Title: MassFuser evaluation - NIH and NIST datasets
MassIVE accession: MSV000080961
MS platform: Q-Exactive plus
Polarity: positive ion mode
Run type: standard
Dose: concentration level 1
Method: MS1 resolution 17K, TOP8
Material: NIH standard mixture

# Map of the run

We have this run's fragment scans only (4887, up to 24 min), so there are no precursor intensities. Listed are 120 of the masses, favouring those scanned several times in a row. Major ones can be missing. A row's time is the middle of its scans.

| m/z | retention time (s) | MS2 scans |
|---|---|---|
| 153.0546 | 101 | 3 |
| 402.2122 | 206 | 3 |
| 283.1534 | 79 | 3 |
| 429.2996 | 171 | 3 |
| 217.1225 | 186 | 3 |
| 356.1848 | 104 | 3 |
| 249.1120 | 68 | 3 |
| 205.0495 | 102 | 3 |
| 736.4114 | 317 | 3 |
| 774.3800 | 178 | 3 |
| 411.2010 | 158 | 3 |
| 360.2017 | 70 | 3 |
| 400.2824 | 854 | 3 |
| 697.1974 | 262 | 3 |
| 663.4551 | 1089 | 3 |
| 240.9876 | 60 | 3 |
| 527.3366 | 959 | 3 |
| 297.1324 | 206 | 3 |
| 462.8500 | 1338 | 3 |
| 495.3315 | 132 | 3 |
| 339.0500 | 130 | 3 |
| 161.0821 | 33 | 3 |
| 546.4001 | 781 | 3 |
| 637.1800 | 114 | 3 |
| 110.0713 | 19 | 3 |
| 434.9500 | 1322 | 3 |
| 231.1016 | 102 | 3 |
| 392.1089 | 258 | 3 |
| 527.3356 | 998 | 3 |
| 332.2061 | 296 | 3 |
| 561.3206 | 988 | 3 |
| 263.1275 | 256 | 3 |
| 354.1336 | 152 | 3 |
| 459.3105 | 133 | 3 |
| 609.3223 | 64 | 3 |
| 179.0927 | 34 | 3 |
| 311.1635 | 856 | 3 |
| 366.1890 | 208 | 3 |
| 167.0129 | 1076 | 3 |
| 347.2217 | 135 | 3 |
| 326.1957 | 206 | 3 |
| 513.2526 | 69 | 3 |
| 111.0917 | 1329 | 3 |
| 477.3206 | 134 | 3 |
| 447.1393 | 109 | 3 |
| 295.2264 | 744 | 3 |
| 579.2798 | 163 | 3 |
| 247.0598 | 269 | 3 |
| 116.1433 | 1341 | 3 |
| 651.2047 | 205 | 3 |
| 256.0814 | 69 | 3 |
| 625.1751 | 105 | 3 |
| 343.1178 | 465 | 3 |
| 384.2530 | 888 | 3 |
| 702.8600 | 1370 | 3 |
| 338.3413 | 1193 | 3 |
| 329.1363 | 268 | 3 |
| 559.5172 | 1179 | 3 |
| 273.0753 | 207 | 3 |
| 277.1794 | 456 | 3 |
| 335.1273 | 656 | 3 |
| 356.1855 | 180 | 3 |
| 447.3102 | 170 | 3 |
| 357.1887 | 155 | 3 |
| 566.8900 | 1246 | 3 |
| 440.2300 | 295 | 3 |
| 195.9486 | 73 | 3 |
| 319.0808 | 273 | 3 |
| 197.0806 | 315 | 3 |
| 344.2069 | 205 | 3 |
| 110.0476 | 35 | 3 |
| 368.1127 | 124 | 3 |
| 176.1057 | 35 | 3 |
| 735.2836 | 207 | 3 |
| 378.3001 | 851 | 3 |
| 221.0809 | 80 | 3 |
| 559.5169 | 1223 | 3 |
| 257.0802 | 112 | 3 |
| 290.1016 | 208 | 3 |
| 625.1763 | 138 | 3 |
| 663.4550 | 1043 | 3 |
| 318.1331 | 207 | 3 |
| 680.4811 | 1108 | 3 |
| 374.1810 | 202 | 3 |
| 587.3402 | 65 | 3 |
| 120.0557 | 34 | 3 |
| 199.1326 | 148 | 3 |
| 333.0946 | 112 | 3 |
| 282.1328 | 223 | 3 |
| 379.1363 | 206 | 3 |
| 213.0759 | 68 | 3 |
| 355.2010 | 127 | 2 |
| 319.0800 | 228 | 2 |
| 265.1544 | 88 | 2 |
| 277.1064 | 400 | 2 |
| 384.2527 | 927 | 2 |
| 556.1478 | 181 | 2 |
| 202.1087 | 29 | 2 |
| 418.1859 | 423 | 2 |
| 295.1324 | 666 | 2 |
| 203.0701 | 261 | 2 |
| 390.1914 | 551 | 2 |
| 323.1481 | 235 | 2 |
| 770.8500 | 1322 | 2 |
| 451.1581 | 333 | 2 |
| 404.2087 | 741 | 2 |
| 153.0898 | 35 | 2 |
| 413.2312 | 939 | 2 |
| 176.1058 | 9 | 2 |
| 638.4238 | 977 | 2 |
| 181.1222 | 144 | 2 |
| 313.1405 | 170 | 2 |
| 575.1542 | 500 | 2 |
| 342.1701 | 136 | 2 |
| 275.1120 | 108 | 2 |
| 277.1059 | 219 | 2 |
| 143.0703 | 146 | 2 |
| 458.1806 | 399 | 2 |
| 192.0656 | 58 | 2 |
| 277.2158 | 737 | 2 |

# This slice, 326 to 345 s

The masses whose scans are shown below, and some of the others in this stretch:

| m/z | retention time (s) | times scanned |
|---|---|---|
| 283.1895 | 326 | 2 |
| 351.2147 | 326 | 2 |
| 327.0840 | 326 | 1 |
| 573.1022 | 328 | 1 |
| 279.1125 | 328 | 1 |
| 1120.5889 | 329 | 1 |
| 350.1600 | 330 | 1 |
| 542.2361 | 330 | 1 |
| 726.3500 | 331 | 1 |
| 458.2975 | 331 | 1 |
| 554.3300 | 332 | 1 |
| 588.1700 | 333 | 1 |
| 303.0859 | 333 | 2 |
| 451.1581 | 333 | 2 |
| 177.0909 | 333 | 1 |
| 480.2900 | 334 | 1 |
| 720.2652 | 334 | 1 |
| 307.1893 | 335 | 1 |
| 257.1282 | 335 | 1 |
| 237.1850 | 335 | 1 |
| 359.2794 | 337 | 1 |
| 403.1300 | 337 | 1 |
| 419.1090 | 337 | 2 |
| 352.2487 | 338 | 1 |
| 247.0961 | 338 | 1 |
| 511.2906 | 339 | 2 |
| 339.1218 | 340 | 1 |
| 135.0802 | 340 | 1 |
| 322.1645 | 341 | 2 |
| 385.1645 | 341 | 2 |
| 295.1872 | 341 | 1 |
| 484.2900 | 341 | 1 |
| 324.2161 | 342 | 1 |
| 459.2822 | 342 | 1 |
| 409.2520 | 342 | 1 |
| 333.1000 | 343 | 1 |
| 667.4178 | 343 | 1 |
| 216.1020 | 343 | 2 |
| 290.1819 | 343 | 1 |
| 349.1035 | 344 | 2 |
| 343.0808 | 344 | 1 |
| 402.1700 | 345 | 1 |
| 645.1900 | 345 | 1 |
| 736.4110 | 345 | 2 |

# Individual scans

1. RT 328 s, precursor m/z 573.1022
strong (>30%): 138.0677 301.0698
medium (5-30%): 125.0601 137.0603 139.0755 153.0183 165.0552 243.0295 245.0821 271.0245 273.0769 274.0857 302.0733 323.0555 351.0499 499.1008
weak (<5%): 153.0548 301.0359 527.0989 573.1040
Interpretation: Tentative composition C30H21O12+. Confidence 0.71.
Assigned peaks: 125.0601 = C7H9O2+; 137.0603 = C8H9O2+; 138.0677 = C8H10O2+•; 153.0183 = C7H5O4+; 153.0548 = C8H9O3+; 165.0552 = C9H9O3+; 243.0295 = C13H7O5+; 245.0821 = C14H13O4+; 273.0769 = C15H13O5+; 301.0359 = C15H9O7+; 301.0698 = C16H13O6+; 323.0555 = C18H11O6+; 351.0499 = C19H11O7+; 499.1008 = C28H19O9+; 527.0989 = C29H19O10+; 573.1040 = C30H21O12+ precursor

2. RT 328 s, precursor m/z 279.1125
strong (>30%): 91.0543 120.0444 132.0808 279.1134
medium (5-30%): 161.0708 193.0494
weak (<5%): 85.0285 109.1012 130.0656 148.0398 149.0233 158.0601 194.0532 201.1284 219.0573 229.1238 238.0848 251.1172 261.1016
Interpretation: Putatively 3-benzylidene-4-methyl-1H-1,4-benzodiazepine-2,5-dione (C17H14N2O2, [M+H]+): CN1C(=O)c2ccccc2NC(=O)C1=Cc1ccccc1. (Organoheterocyclic compounds > Benzodiazepines).
Assigned peaks: 91.0543 = C7H7+ benzyl/tropylium; 120.0444 = C7H6NO+; 130.0656 = C9H8N+; 132.0808 = C9H10N+; 148.0398 = C8H6NO2+; 158.0601 = C10H8NO+; 161.0708 = C9H9N2O+; 251.1172 = C16H15N2O+; 261.1016 = C17H13N2O+; 279.1134 = C17H15N2O2+ precursor

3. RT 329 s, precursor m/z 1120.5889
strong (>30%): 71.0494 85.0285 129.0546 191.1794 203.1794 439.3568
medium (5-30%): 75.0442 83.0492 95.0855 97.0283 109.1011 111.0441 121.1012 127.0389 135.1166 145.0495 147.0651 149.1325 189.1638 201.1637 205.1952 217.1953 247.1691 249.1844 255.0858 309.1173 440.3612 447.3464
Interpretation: Ion C54H90NO23+, likely [M+NH4]+ of C54H86O23; structure open. Confidence 0.98. Class: Prenol lipids.
Ranked candidates for C54H86O23 [M+NH4]+: Cyaonoside A, CC1OC(OC2C(O)C(C(=O)O)OC(OC3CCC4(C)C(CCC5(C)C4CC=C4C6CC(C)(C)CCC6(C(=O)OC6OC(CO)C(O)C(O)C6O)CCC45C)C3(C)C)C2OC2OC(CO)C(O)C(O)C2O)C(O)C(O)C1O 21%; CC1OC(OC2C(OC3C(OC4CCC5(C)C(CCC6(C)C5CC=C5C7CC(C)(C)CCC7(C(=O)OC7OC(CO)C(O)C(O)C7O)CCC56C)C4(C)C)OC(C(=O)O)C(O)C3O)OC(CO)C(O)C2O)C(O)C(O)C1O 19%; CC1OC(OC2C(O)C(CO)OC(OC3C(OC4CCC5(C)C(CCC6(C)C5CC=C5C7CC(C)(C)CCC7(C(=O)OC7OC(CO)C(O)C(O)C7O)CCC56C)C4(C)C)OC(C(=O)O)C(O)C3O)C2O)C(O)C(O)C1O 9%; CC1OC(OC2C(CO)OC(OC(=O)C34CCC(C)(C)CC3C3=CCC5C6(C)CCC(OC7OC(C(=O)O)C(O)C(O)C7OC7OC(CO)C(O)C(O)C7O)C(C)(C)C6CCC5(C)C3(C)CC4)C(O)C2O)C(O)C(O)C1O 6%; other 45%
Assigned peaks: 71.0494 = C4H7O+; 75.0442 = C3H7O2+; 83.0492 = C5H7O+; 85.0285 = C4H5O2+; 95.0855 = C7H11+; 97.0283 = C5H5O2+; 109.1011 = C8H13+; 111.0441 = C6H7O2+; 121.1012 = C9H13+; 127.0389 = C6H7O3+; 129.0546 = C6H9O3+; 135.1166 = C10H15+; 145.0495 = C6H9O4+; 147.0651 = C6H11O4+; 149.1325 = C11H17+; 189.1638 = C14H21+; 191.1794 = C14H23+; 201.1637 = C15H21+; 203.1794 = C15H23+; 205.1952 = C15H25+; 217.1953 = C16H25+; 247.1691 = C16H23O2+; 249.1844 = C16H25O2+; 255.0858 = C12H15O6+; 309.1173 = C12H21O9+; 439.3568 = C30H47O2+; 447.3464 = C28H47O4+

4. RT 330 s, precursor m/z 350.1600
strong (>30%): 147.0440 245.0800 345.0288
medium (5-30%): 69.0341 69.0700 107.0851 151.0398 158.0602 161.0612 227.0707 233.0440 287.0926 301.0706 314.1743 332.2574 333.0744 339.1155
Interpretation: Ion C18H24NO6+, likely [M+NH4]+ of C18H20O6; structure open. This scan alone may not settle the call. Confidence 0.89.
Ranked candidates for C18H20O6 [M+NH4]+: CCOC1c2c(ccc3ccc(=O)oc23)OC(C)(C)C1OC(C)=O (in silico) 11%; other 89%
Assigned peaks: 69.0341 = C4H5O+; 69.0700 = C5H9+; 107.0851 = C8H11+; 147.0440 = C9H7O2+; 151.0398 = C8H7O3+; 158.0602 = C10H8NO+; 233.0440 = C12H9O5+; 245.0800 = C14H13O4+; 287.0926 = C16H15O5+

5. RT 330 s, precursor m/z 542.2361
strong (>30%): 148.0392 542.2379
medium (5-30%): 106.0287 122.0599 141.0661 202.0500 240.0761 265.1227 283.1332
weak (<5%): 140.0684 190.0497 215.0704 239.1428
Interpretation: Ion C29H36NO9+, likely [M+H]+ of C29H35NO9; structure open. Confidence 0.94. Class: Steroids and steroid derivatives.
Ranked candidates for C29H35NO9 [M+H]+: 7-deacetylpyripyropene A, CC(=O)OCC1(C)C(OC(C)=O)CCC2(C)C1CC(O)C1(C)Oc3cc(-c4cccnc4)oc(=O)c3C(O)C21 27%; 1-deacetylpyripyropene A, CC(=O)OCC1(C)C(O)CCC2(C)C1CC(OC(C)=O)C1(C)Oc3cc(-c4cccnc4)oc(=O)c3C(O)C21 15%; 11-deacetyl pyripyropene A, CC(=O)OC1CCC2(C)C(CC(OC(C)=O)C3(C)Oc4cc(-c5cccnc5)oc(=O)c4C(O)C23)C1(C)CO 5%; other 53%
Assigned peaks: 106.0287 = C6H4NO+; 122.0599 = C7H8NO+; 148.0392 = C8H6NO2+; 190.0497 = C10H8NO3+; 202.0500 = C11H8NO3+; 215.0704 = C13H11O3+; 239.1428 = C17H19O+; 265.1227 = C18H17O2+; 283.1332 = C18H19O3+; 542.2379 = C29H36NO9+ precursor

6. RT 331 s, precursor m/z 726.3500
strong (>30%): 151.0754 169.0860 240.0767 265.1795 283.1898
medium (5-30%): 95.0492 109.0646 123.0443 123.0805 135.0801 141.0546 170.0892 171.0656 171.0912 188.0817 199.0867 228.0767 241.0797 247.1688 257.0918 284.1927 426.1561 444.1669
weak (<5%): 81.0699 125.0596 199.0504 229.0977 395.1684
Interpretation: Small ions: 171.0912 C11H11N2+, 123.0443 C7H7O2+. No formula scored well. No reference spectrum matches.

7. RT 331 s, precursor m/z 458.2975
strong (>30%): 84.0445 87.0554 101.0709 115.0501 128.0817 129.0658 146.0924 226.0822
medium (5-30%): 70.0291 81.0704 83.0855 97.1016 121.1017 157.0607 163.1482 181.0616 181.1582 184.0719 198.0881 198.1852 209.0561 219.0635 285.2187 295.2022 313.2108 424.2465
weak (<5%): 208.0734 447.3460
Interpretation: Small ions: 163.1482 C12H19+, 157.0607 C6H9N2O3+, 146.0924 C5H12N3O2+, 129.0658 C5H9N2O2+, 128.0817 C5H10N3O+, 121.1017 C9H13+, 115.0501 C4H7N2O2+, 101.0709 C4H9N2O+, 97.1016 C7H13+, 87.0554 C3H7N2O+, 84.0445 C4H6NO+, 83.0855 C6H11+, 81.0704 C6H9+, 70.0291 C3H4NO+. Often a marker: 84.0445 (glutamate or glutamine fragment); isomers are possible. Ranked ion formulas (unconfirmed): C21H40N5O6+ 0.45. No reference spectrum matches.

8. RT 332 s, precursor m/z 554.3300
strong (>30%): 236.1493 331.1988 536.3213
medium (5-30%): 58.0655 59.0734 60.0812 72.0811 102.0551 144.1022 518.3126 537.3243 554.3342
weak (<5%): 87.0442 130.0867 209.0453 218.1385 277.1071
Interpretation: Mass differences fit H2O to 536.3213. Ranked ion formulas (unconfirmed): C29H48NO9+ 0.57; C27H49NNaO9+ 0.41. Under C29H48NO9+: fragments: 536.3213 C29H46NO8+, 518.3126 C29H44NO7+, 277.1071 C15H17O5+, 236.1493 C10H22NO5+, 218.1385 C10H20NO4+, 209.0453 C10H9O5+, 144.1022 C7H14NO2+, 130.0867 C6H12NO2+, 102.0551 C4H8NO2+, 87.0442 C4H7O2+, 72.0811 C4H10N+, 60.0812 C3H10N+, 58.0655 C3H8N+. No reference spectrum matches.

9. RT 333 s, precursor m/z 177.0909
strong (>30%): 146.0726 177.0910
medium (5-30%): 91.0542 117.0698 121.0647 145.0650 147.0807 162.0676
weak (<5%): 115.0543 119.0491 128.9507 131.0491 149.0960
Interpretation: Composition C11H13O2+; not identified further. Confidence 1.00.
Assigned peaks: 91.0542 = C7H7+; 115.0543 = C9H7+; 117.0698 = C9H9+; 119.0491 = C8H7O+; 121.0647 = C8H9O+; 131.0491 = C9H7O+; 145.0650 = C10H9O+; 146.0726 = C10H10O+•; 147.0807 = C10H11O+; 149.0960 = C10H13O+; 162.0676 = C10H10O2+•; 177.0910 = C11H13O2+ precursor

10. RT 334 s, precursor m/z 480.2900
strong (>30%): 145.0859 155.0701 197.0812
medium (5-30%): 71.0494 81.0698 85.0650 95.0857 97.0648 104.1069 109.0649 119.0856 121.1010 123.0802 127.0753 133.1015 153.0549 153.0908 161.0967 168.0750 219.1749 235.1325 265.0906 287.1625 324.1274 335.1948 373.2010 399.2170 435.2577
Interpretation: Small ions: 153.0549 C8H9O3+, 133.1015 C10H13+, 121.1010 C9H13+, 119.0856 C9H11+, 109.0649 C7H9O+, 104.1069 C5H14NO+, 95.0857 C7H11+, 85.0650 C5H9O+, 81.0698 C6H9+, 71.0494 C4H7O+. No formula scored well. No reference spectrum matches.

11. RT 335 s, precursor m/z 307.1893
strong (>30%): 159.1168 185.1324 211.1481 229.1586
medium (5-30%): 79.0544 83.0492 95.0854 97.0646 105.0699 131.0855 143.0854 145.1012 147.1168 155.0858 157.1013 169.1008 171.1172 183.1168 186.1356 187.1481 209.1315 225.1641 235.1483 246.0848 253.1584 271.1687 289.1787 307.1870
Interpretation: Ion C18H27O4+, likely [M+H]+ of C18H26O4; structure open. Confidence 0.84. Class: Lactones.
Ranked candidates: Compactin diol lactone, CC1C=CC2=CCCC(O)C2C1CCC1CC(O)CC(=O)O1 as [M+H]+ 44%; CC1C=C2C=CCC(CCC3CC(O)CC(=O)O3)C2C(O)C1 as [M+H]+ 8%; CC1C=CC2=CCCC(O)C2C1CCC(O)CC(O)CC(=O)O as [M+H-H2O]+ 5%; other 43%
Assigned peaks: 79.0544 = C6H7+; 83.0492 = C5H7O+; 95.0854 = C7H11+; 97.0646 = C6H9O+; 105.0699 = C8H9+; 131.0855 = C10H11+; 143.0854 = C11H11+; 145.1012 = C11H13+; 147.1168 = C11H15+; 155.0858 = C12H11+; 157.1013 = C12H13+; 159.1168 = C12H15+; 171.1172 = C13H15+; 185.1324 = C14H17+; 187.1481 = C14H19+; 209.1315 = C16H17+; 211.1481 = C16H19+; 225.1641 = C17H21+; 229.1586 = C16H21O+; 235.1483 = C18H19+; 253.1584 = C18H21O+; 271.1687 = C18H23O2+; 289.1787 = C18H25O3+; 307.1870 = C18H27O4+ precursor

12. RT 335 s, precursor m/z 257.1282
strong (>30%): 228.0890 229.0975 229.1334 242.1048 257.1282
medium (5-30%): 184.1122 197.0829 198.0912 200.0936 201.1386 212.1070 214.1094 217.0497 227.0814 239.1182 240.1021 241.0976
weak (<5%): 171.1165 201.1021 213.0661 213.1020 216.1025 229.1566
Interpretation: Composition C15H17N2O2+; not identified further. Confidence 1.00.
Assigned peaks: 171.1165 = C13H15+; 184.1122 = C13H14N+; 197.0829 = C13H11NO+•; 198.0912 = C13H12NO+; 200.0936 = C12H12N2O+•; 201.1021 = C12H13N2O+; 201.1386 = C13H17N2+; 212.1070 = C14H14NO+; 213.0661 = C12H9N2O2+; 213.1020 = C13H13N2O+; 216.1025 = C13H14NO2+; 227.0814 = C13H11N2O2+; 228.0890 = C13H12N2O2+•; 229.0975 = C13H13N2O2+; 229.1334 = C14H17N2O+; 239.1182 = C15H15N2O+; 240.1021 = C15H14NO2+; 241.0976 = C14H13N2O2+; 242.1048 = C14H14N2O2+•; 257.1282 = C15H17N2O2+ precursor

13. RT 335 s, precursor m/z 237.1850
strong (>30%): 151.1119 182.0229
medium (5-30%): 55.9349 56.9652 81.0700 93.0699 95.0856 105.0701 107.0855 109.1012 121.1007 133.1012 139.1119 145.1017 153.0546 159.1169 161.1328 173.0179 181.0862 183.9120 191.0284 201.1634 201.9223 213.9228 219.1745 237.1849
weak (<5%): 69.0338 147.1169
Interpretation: Composition C15H25O2+; not identified further. Confidence 1.00.
Assigned peaks: 69.0338 = C4H5O+; 81.0700 = C6H9+; 93.0699 = C7H9+; 95.0856 = C7H11+; 105.0701 = C8H9+; 107.0855 = C8H11+; 109.1012 = C8H13+; 121.1007 = C9H13+; 133.1012 = C10H13+; 139.1119 = C9H15O+; 147.1169 = C11H15+; 151.1119 = C10H15O+; 159.1169 = C12H15+; 161.1328 = C12H17+; 201.1634 = C15H21+; 219.1745 = C15H23O+; 237.1849 = C15H25O2+ precursor

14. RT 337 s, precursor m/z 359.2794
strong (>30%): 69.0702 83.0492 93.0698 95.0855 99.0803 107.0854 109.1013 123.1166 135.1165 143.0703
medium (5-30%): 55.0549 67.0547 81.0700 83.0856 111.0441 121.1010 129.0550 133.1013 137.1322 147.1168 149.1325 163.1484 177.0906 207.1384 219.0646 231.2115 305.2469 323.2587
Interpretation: Ion C20H39O5+, likely [M+H]+ of C20H38O5; structure open. Confidence 0.87.
Assigned peaks: 55.0549 = C4H7+; 67.0547 = C5H7+; 69.0702 = C5H9+; 81.0700 = C6H9+; 83.0492 = C5H7O+; 83.0856 = C6H11+; 93.0698 = C7H9+; 95.0855 = C7H11+; 99.0803 = C6H11O+; 107.0854 = C8H11+; 109.1013 = C8H13+; 111.0441 = C6H7O2+; 121.1010 = C9H13+; 123.1166 = C9H15+; 129.0550 = C6H9O3+; 133.1013 = C10H13+; 135.1165 = C10H15+; 137.1322 = C10H17+; 143.0703 = C7H11O3+; 147.1168 = C11H15+; 149.1325 = C11H17+; 163.1484 = C12H19+; 177.0906 = C11H13O2+; 231.2115 = C17H27+; 305.2469 = C20H33O2+; 323.2587 = C20H35O3+

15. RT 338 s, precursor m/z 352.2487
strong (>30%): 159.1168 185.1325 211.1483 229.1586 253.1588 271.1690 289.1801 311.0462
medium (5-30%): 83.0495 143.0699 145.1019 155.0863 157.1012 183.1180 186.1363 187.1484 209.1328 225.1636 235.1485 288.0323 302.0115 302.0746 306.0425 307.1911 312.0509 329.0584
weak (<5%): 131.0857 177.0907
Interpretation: Tentative composition C20H34NO4+. Confidence 0.69.
Ranked candidates for C20H30O4 [M+NH4]+: CCOC1CCC=C2C=CC(C)C(CCC3CC(O)CC(=O)O3)C21 (in silico) 15%; other 85%
Assigned peaks: 83.0495 = C5H7O+; 131.0857 = C10H11+; 143.0699 = C7H11O3+; 145.1019 = C11H13+; 155.0863 = C12H11+; 157.1012 = C12H13+; 159.1168 = C12H15+; 177.0907 = C11H13O2+; 185.1325 = C14H17+; 187.1484 = C14H19+; 225.1636 = C17H21+; 235.1485 = C18H19+; 253.1588 = C18H21O+; 271.1690 = C18H23O2+; 289.1801 = C18H25O3+; 307.1911 = C18H27O4+

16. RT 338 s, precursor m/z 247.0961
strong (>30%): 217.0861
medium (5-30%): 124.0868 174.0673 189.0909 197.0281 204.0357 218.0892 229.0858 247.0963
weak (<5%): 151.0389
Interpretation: Composition C14H15O4+; not identified further. Confidence 0.99.
Assigned peaks: 151.0389 = C8H7O3+; 189.0909 = C12H13O2+; 217.0861 = C13H13O3+; 229.0858 = C14H13O3+; 247.0963 = C14H15O4+ precursor

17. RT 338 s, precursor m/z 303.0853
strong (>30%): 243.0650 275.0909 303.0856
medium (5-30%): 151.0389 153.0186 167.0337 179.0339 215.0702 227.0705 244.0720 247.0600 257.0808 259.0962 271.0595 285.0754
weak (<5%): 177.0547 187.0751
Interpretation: Ion C16H15O6+, likely [M+H]+ of C16H14O6; structure open. Confidence 0.90. Class: Benzopyrans.
Assigned peaks: 151.0389 = C8H7O3+; 153.0186 = C7H5O4+; 167.0337 = C8H7O4+; 177.0547 = C10H9O3+; 179.0339 = C9H7O4+; 187.0751 = C12H11O2+; 215.0702 = C13H11O3+; 227.0705 = C14H11O3+; 243.0650 = C14H11O4+; 244.0720 = C14H12O4+•; 247.0600 = C13H11O5+; 257.0808 = C15H13O4+; 259.0962 = C15H15O4+; 271.0595 = C15H11O5+; 275.0909 = C15H15O5+; 285.0754 = C16H13O5+; 303.0856 = C16H15O6+ precursor

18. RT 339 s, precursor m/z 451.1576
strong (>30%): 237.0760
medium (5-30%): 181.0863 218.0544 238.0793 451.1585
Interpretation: No formula scored well. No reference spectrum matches.

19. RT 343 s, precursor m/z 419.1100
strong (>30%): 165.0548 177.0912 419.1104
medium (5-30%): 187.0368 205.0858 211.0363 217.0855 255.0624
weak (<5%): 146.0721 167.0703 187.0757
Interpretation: Likely CC=CC1=CC2=CC(=O)C(C)(OC(=O)c3c(C)cc(O)cc3OC)C(=O)C2=CO1 or a close isomer (C22H20O7, [M+Na]+). Confidence 0.72. Class: Azaphilones.
Ranked candidates for C22H20O7 [M+Na]+: CC=CC1=CC2=CC(=O)C(C)(OC(=O)c3c(C)cc(O)cc3OC)C(=O)C2=CO1 35%; other 65%
Assigned peaks: 165.0548 = C9H9O3+; 167.0703 = C9H11O3+; 177.0912 = C11H13O2+; 187.0368 = C9H8NaO3+; 187.0757 = C12H11O2+; 205.0858 = C12H13O3+; 211.0363 = C11H8NaO3+; 217.0855 = C13H13O3+; 255.0624 = C13H12NaO4+; 419.1104 = C22H20NaO7+ precursor

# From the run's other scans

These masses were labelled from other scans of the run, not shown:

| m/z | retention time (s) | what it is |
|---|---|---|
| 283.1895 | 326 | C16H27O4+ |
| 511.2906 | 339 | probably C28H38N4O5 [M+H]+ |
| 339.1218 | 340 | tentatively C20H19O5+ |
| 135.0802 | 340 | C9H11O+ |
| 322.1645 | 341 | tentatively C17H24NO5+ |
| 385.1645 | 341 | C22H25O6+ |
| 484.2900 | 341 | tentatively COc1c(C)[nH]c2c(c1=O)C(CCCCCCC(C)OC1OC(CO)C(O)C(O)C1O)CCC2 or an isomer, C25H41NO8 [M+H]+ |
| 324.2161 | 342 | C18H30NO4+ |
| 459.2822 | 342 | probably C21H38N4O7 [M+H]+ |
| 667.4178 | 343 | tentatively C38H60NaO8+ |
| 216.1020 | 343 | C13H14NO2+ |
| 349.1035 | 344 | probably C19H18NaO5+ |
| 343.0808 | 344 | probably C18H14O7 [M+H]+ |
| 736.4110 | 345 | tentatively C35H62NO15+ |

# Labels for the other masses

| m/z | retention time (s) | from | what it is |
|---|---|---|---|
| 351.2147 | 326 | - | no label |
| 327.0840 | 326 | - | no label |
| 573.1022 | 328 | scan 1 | tentatively C30H21O12+ |
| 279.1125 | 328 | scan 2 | putatively 3-benzylidene-4-methyl-1H-1,4-benzodiazepine-2,5-dione, C17H14N2O2 [M+H]+ |
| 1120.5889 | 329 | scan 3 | probably C54H86O23 [M+NH4]+ |
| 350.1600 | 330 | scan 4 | probably C18H20O6 [M+NH4]+ |
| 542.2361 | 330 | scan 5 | probably C29H35NO9 [M+H]+ |
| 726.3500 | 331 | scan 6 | no label |
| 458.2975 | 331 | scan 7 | no label |
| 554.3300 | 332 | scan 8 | no label |
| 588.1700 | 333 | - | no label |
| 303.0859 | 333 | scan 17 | probably C16H14O6 [M+H]+ |
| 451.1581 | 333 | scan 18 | no label |
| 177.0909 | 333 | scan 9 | C11H13O2+ |
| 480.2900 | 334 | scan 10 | no label |
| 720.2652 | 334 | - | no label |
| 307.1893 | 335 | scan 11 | probably C18H26O4 [M+H]+ |
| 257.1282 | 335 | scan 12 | C15H17N2O2+ |
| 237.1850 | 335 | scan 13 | C15H25O2+ |
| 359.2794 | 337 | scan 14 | probably C20H38O5 [M+H]+ |
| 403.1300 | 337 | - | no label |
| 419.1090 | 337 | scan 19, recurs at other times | likely CC=CC1=CC2=CC(=O)C(C)(OC(=O)c3c(C)cc(O)cc3OC)C(=O)C2=CO1 or an isomer, C22H20O7 [M+Na]+ (perhaps background, or a peak's tail) |
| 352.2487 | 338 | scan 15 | tentatively C20H34NO4+ |
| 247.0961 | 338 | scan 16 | C14H15O4+ |
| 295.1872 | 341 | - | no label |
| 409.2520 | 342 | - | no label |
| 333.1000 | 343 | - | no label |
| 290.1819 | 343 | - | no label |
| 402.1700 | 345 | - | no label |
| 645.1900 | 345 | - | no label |